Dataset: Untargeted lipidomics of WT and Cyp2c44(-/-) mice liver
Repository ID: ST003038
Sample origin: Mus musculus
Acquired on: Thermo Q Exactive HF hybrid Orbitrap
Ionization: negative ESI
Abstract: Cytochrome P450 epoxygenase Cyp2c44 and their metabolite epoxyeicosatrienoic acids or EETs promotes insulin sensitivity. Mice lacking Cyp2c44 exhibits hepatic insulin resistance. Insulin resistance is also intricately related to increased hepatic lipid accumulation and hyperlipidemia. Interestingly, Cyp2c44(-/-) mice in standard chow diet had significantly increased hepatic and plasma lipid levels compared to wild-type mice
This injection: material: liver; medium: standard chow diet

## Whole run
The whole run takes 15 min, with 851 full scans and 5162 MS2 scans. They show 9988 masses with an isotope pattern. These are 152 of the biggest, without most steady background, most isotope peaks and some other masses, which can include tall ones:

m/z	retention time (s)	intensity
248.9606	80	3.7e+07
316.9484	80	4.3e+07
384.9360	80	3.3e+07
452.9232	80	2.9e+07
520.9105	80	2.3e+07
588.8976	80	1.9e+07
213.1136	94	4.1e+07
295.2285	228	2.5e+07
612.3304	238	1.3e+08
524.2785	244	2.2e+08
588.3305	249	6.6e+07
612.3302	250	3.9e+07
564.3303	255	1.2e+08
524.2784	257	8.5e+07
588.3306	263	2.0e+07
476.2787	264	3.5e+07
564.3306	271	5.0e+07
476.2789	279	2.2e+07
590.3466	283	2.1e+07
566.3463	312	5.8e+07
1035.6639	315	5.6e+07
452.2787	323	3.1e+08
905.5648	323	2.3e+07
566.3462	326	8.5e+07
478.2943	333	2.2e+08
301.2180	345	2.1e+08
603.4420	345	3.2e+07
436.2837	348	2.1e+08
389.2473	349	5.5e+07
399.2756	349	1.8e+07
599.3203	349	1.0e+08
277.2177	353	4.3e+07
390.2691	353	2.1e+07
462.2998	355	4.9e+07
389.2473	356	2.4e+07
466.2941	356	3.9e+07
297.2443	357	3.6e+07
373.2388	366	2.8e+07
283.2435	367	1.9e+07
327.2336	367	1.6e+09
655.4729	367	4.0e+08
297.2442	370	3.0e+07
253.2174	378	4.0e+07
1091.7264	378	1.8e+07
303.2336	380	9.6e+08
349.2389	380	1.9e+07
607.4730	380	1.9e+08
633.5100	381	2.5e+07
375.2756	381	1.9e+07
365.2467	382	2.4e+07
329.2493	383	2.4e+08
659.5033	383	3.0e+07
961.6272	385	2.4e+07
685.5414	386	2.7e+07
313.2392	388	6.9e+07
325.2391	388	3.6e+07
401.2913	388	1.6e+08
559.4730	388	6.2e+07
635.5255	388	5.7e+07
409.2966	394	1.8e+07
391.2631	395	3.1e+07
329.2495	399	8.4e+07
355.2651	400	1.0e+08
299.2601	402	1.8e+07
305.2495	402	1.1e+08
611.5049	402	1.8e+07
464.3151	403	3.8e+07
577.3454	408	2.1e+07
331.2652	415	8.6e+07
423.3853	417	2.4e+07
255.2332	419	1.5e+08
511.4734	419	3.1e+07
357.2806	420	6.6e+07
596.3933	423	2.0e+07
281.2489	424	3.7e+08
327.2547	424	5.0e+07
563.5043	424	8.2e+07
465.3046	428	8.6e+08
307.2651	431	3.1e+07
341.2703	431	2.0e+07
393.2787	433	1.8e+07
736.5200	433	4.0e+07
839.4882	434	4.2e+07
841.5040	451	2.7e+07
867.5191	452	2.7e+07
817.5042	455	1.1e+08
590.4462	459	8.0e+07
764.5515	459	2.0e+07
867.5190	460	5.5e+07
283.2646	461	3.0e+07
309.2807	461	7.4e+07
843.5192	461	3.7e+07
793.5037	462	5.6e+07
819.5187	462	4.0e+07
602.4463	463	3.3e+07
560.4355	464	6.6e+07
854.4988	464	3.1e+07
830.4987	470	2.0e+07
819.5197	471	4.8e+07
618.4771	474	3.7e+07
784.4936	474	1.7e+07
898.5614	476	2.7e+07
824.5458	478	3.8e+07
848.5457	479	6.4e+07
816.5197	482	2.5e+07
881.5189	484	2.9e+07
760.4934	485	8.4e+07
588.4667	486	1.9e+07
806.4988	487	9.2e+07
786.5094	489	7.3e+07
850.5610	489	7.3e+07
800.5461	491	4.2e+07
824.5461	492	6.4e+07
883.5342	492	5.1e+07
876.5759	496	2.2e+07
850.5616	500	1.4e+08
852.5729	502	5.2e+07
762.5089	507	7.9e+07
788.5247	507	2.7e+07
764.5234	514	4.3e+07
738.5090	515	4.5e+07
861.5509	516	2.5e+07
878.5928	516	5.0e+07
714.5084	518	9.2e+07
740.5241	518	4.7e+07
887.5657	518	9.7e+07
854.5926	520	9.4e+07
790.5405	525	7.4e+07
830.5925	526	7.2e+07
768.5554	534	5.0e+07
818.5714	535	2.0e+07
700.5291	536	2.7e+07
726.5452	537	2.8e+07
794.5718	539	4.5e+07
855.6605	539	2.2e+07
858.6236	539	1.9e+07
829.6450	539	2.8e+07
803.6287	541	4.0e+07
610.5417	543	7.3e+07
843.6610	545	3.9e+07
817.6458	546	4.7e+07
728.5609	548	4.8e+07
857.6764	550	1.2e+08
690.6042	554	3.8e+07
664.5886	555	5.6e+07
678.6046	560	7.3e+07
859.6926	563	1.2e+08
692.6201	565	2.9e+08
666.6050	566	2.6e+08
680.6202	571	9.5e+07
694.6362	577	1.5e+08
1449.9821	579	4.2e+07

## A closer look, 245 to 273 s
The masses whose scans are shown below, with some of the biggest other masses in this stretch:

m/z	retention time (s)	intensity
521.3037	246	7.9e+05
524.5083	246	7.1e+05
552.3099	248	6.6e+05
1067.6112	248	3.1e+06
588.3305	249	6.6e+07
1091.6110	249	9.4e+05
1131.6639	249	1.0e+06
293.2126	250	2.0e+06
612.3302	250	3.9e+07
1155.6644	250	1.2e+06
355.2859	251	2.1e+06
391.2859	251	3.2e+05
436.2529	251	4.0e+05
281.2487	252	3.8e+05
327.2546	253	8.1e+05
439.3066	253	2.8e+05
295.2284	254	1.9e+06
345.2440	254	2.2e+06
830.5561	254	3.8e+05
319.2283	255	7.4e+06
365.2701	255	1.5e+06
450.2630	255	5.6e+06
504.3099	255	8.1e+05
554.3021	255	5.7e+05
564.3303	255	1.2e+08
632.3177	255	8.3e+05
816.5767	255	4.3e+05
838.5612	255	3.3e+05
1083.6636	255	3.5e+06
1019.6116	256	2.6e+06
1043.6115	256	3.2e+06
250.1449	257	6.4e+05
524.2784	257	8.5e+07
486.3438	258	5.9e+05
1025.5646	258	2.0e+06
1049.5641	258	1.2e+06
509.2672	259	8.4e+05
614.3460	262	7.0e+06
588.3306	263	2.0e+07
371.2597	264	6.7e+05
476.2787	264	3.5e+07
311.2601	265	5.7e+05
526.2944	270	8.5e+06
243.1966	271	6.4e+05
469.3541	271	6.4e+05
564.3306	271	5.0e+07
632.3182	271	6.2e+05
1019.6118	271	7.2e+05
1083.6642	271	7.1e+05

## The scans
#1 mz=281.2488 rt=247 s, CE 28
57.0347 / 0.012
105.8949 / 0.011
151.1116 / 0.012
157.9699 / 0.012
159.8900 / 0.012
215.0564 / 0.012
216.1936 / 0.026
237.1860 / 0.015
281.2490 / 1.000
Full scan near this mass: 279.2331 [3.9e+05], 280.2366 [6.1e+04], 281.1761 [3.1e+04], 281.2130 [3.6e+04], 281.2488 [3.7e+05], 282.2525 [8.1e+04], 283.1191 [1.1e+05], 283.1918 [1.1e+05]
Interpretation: Ion formula probably C18H33O2-.

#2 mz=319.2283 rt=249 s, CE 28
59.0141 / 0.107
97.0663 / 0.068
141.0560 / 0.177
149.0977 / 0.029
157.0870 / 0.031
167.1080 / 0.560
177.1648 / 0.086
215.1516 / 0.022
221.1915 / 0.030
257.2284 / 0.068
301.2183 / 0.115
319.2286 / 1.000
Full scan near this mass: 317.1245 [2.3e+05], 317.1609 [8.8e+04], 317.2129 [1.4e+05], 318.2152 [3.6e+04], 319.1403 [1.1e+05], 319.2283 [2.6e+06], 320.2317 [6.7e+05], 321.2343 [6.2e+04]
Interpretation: Likely formula C20H32O3 ([M-H]-, ion C20H31O3-). (p = 0.99). Class: Fatty Acyls.
Peak formulas, by exact mass: 319.2286: C20H31O3- precursor; 301.2183: C20H29O2- (H2O lost); 257.2284: C19H29- (CH2O3 lost); 221.1915: C15H25O- (C5H6O2 lost); 177.1648: C13H21-; 167.1080: C10H15O2-; 157.0870: C8H13O3-; 149.0977: C10H13O-; 141.0560: C7H9O3-; 97.0663: C6H9O-; 59.0141: C2H3O2-

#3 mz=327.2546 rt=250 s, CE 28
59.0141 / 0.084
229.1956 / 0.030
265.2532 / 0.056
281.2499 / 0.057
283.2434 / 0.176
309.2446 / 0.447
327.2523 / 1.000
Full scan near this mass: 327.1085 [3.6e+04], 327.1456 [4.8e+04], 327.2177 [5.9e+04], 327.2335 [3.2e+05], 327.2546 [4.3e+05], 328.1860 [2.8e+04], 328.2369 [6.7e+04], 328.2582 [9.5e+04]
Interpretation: Neutral losses: H2O to 309.2446. Small ions: 59.0141 C2H3O2-. The spectrum may be mixed.

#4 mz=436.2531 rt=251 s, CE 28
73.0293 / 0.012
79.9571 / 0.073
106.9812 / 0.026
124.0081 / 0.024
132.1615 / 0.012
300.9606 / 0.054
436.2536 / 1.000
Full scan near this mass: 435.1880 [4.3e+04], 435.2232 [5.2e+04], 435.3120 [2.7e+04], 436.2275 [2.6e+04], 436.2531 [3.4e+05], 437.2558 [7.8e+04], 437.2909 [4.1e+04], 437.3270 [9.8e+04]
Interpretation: Likely formula C24H39NO4S ([M-H]-, ion C24H38NO4S-). This scan alone may not settle the call. (p = 0.74).
Peak formulas, by exact mass: 436.2536: C24H38NO4S- precursor; 124.0081: C2H6NO3S-; 106.9812: C2H3O3S-; 73.0293: C3H5O2-

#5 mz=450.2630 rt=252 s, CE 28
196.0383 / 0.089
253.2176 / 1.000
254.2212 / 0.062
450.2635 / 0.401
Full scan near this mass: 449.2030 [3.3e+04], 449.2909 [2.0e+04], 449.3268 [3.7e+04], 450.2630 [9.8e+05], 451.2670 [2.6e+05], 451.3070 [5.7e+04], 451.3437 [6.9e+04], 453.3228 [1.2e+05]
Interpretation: LPE 16:1, C21H42NO7P, [M-H]-; lysophosphatidylethanolamine by its class-specific fragments.
Peak formulas, by exact mass: 450.2635: C21H41NO7P- precursor; 253.2176: C16H29O2-; 196.0383: C5H11NO5P-

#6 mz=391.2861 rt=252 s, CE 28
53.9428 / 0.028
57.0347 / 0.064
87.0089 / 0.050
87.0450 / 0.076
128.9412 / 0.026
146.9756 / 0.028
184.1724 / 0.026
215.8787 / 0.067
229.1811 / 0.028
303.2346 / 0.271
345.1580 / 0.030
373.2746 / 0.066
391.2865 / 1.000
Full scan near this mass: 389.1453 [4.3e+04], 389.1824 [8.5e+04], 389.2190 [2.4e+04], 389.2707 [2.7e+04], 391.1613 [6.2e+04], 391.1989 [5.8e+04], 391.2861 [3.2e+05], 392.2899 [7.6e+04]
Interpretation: Composition C24H39O4-; not identified further. (p = 0.95).
Peak formulas, by exact mass: 391.2865: C24H39O4- precursor; 373.2746: C24H37O3- (H2O lost); 303.2346: C20H31O2- (C4H8O2 lost); 229.1811: C13H25O3-; 87.0450: C4H7O2-; 87.0089: C3H3O3-; 57.0347: C3H5O-

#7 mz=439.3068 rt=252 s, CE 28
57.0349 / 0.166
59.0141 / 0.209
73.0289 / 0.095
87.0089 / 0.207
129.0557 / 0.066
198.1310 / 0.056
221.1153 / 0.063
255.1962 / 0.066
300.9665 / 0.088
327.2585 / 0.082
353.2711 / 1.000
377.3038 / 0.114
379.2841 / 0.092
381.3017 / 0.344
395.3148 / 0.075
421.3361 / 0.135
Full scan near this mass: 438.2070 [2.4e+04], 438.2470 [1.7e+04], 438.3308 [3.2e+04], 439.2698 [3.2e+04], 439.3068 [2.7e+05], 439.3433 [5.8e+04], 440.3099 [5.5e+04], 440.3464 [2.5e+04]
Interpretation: Small ions: 129.0557 C6H9O3-, 87.0089 C3H3O3-, 59.0141 C2H3O2-, 57.0349 C3H5O-.

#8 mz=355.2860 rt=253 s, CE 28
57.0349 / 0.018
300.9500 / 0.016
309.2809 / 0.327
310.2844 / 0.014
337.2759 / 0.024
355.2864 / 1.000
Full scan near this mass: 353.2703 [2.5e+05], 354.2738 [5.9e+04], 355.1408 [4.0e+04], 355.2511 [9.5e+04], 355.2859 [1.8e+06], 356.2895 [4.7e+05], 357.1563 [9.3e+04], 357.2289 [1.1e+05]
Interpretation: Composition C21H39O4-; not identified further. (p = 1.00).
Peak formulas, by exact mass: 355.2864: C21H39O4- precursor; 337.2759: C21H37O3- (H2O lost); 309.2809: C20H37O2- (CH2O2 lost); 57.0349: C3H5O-

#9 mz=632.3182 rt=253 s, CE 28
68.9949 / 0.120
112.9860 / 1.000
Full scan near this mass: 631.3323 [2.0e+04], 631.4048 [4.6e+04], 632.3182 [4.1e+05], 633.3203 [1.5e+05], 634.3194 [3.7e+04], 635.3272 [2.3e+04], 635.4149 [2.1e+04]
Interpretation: Ion formula probably C28H52NNaO11P-. This ion alone may not settle the call. (p = 0.81).
Peak formulas, by exact mass: 112.9860: C2H2NaO4-

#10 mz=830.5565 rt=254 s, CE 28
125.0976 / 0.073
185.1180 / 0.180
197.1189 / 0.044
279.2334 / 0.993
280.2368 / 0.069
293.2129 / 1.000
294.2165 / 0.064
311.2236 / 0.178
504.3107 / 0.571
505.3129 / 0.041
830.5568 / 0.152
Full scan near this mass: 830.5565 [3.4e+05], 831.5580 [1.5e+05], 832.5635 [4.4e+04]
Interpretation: Ion formula probably C44H81NO11P-. (p = 0.73).
Peak formulas, by exact mass: 830.5568: C44H81NO11P- precursor; 504.3107: C25H47NO7P-; 311.2236: C18H31O4-; 293.2129: C18H29O3-; 279.2334: C18H31O2-; 197.1189: C11H17O3-; 185.1180: C10H17O3-; 125.0976: C8H13O-

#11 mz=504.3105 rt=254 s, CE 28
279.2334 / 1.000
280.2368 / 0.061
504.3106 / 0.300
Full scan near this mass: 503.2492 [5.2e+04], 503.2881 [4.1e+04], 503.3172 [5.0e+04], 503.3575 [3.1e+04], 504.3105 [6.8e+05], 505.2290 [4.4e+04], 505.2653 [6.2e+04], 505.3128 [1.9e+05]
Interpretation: Likely formula C25H48NO7P ([M-H]-, ion C25H47NO7P-). (p = 0.99). Class: Glycerophospholipids.
Chance of each structure for C25H48NO7P [M-H]-: 0.13 CCCCCC=CCC=CCCCCCCCC(=O)OCC(O)COP(=O)(O)OCCN(C)C (in silico); 0.13 CCCCCC=CCC=CCCCCCCCC(=O)OC(CO)COP(=O)(O)OCCN(C)C; 0.74 none of these
Peak formulas, by exact mass: 504.3106: C25H47NO7P- precursor; 279.2334: C18H31O2-

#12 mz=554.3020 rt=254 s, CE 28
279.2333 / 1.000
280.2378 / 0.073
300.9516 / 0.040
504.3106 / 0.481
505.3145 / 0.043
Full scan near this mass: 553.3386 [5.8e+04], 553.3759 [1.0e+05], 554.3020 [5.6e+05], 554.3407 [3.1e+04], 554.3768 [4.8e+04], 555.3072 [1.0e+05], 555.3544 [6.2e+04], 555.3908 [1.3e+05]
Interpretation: Probably LPC 18:2, C26H50NO7P, as [M+Cl]-. (p = 0.70).
Peak formulas, by exact mass: 279.2333: C18H31O2-

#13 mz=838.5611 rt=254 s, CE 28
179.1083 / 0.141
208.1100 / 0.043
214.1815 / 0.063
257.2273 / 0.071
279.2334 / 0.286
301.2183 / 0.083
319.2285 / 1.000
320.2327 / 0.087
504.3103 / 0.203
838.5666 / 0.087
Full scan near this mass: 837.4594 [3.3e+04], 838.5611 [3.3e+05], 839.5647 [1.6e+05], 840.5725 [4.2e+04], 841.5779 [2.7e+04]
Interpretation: Composition C44H82NNaO10P-; not identified further. This ion alone may not settle the call. (p = 0.91).
Peak formulas, by exact mass: 838.5666: C44H82NNaO10P- precursor; 504.3103: C25H47NO7P-; 319.2285: C20H31O3-; 301.2183: C20H29O2-; 279.2334: C18H31O2-; 257.2273: C19H29-; 214.1815: C12H24NO2-; 179.1083: C11H15O2-

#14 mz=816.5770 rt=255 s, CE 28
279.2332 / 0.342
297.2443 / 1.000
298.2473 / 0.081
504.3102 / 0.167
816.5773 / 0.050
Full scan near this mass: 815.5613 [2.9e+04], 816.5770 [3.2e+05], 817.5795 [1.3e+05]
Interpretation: Ion formula probably C44H83NO10P-.
Peak formulas, by exact mass: 816.5773: C44H83NO10P- precursor; 504.3102: C25H47NO7P-; 297.2443: C18H33O3-; 279.2332: C18H31O2-

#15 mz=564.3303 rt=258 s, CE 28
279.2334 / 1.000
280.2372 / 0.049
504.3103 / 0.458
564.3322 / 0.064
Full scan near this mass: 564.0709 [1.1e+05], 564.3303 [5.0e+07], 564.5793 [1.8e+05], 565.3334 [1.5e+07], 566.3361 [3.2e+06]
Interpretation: Comes out with scan 12, and together they fit one molecule, C26H50NO7P, as [M+Cl]- there and [M+HCOO]- here. Level 3: LPC 18:2 | C26H50NO7P | [M+HCOO]-.
Peak formulas, by exact mass: 564.3322: C27H51NO9P- precursor; 504.3103: C25H47NO7P- (C2H4O2 lost); 279.2334: C18H31O2-

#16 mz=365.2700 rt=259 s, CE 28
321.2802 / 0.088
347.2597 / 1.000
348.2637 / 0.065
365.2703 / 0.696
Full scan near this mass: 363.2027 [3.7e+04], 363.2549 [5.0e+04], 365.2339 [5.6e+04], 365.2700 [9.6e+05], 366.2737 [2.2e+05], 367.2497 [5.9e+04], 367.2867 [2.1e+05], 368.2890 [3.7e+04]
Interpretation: Composition C22H37O4-; not identified further. (p = 1.00). Class: Fatty Acyls.
Peak formulas, by exact mass: 365.2703: C22H37O4- precursor; 347.2597: C22H35O3- (H2O lost); 321.2802: C21H37O2- (CO2 lost)

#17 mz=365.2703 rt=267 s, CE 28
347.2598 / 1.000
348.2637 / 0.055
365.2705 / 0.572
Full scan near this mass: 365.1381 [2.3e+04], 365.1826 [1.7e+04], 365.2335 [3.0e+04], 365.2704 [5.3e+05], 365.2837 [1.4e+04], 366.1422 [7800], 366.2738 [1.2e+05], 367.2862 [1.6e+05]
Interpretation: Composition C22H37O4-; not identified further. (p = 1.00). Class: Fatty Acyls.
Peak formulas, by exact mass: 365.2705: C22H37O4- precursor; 347.2598: C22H35O3- (H2O lost)

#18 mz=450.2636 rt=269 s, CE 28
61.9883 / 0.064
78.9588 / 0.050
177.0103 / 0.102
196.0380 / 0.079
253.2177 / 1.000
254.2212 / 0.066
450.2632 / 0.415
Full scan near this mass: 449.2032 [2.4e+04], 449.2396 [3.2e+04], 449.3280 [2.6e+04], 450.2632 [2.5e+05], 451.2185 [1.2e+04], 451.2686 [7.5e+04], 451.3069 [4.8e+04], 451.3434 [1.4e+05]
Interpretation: [M-H]- of LPE 16:1, C21H42NO7P (rule-based lipid annotation).
Peak formulas, by exact mass: 450.2632: C21H41NO7P- precursor; 253.2177: C16H29O2-; 196.0380: C5H11NO5P-; 78.9588: O3P-

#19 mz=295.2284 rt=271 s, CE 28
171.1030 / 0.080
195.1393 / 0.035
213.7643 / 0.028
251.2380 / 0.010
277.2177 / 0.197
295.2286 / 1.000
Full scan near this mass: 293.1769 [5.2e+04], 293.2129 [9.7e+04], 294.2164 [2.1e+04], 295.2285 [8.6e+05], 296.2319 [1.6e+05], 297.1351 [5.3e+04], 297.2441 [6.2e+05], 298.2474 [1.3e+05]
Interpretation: Composition C18H31O3-; not identified further. (p = 1.00). Class: Fatty Acyls.
Peak formulas, by exact mass: 295.2286: C18H31O3- precursor; 277.2177: C18H29O2- (H2O lost); 251.2380: C17H31O- (CO2 lost); 195.1393: C12H19O2-; 171.1030: C9H15O3-

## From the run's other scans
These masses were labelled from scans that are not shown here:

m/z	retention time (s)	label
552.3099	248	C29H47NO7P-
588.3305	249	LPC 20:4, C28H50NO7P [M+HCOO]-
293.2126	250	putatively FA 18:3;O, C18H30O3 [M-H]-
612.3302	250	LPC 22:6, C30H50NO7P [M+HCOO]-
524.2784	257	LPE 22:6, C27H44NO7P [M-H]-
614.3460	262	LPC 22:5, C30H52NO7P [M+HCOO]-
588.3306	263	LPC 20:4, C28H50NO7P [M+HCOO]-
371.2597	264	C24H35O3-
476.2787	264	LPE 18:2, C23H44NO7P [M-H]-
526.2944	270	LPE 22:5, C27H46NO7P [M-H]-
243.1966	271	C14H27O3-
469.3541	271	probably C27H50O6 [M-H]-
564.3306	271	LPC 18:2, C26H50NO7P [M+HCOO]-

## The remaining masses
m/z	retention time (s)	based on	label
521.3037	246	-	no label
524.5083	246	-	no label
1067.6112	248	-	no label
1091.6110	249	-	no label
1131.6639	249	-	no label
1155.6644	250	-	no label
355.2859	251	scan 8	C21H39O4-
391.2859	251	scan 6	C24H39O4-
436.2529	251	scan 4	probably C24H39NO4S [M-H]-
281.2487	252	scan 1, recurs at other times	tentatively C18H33O2- (perhaps background, or a peak's tail)
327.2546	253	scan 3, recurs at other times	no label (perhaps background, or a peak's tail)
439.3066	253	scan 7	no label
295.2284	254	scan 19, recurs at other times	C18H31O3- (perhaps background, or a peak's tail)
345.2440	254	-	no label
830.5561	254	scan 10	tentatively C44H81NO11P-
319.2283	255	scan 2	probably C20H32O3 [M-H]-
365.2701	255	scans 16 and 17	C22H37O4-
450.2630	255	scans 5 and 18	LPE 16:1, C21H42NO7P [M-H]-
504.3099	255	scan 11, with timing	C25H47NO7P-, probably an in-source fragment of the molecule that gives 564.3303 (LPC 18:2)
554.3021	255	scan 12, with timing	probably [M+Cl]- of the molecule that gives 564.3303 (LPC 18:2)
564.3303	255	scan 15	LPC 18:2, C26H50NO7P [M+HCOO]-
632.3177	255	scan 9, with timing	probably [M+HCOO+HCOONa]- of the molecule that gives 564.3303 (LPC 18:2)
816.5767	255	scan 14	tentatively C44H83NO10P-
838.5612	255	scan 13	probably C44H82NNaO10P-
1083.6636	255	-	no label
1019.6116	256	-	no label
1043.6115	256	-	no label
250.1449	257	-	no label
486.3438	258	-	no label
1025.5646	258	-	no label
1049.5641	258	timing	probably [2M-H]- of the molecule that gives 524.2784 (LPE 22:6)
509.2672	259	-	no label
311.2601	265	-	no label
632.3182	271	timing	probably [M+HCOO+HCOONa]- of the molecule that gives 564.3306 (LPC 18:2)
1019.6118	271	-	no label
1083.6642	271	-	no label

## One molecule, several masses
- At 255 s, 4 masses probably come from one molecule, LPC 18:2 (C26H50NO7P): 564.3303 [M+HCOO]-, 554.3021 [M+Cl]-, 632.3177 [M+HCOO+HCOONa]- and 504.3099 fragment.
- At 257 s, 2 masses probably come from one molecule, LPE 22:6 (C27H44NO7P): 524.2784 [M-H]- and 1049.5641 [2M-H]-.
- At 271 s, 2 masses probably come from one molecule, LPC 18:2 (C26H50NO7P): 564.3306 [M+HCOO]- and 632.3182 [M+HCOO+HCOONa]-.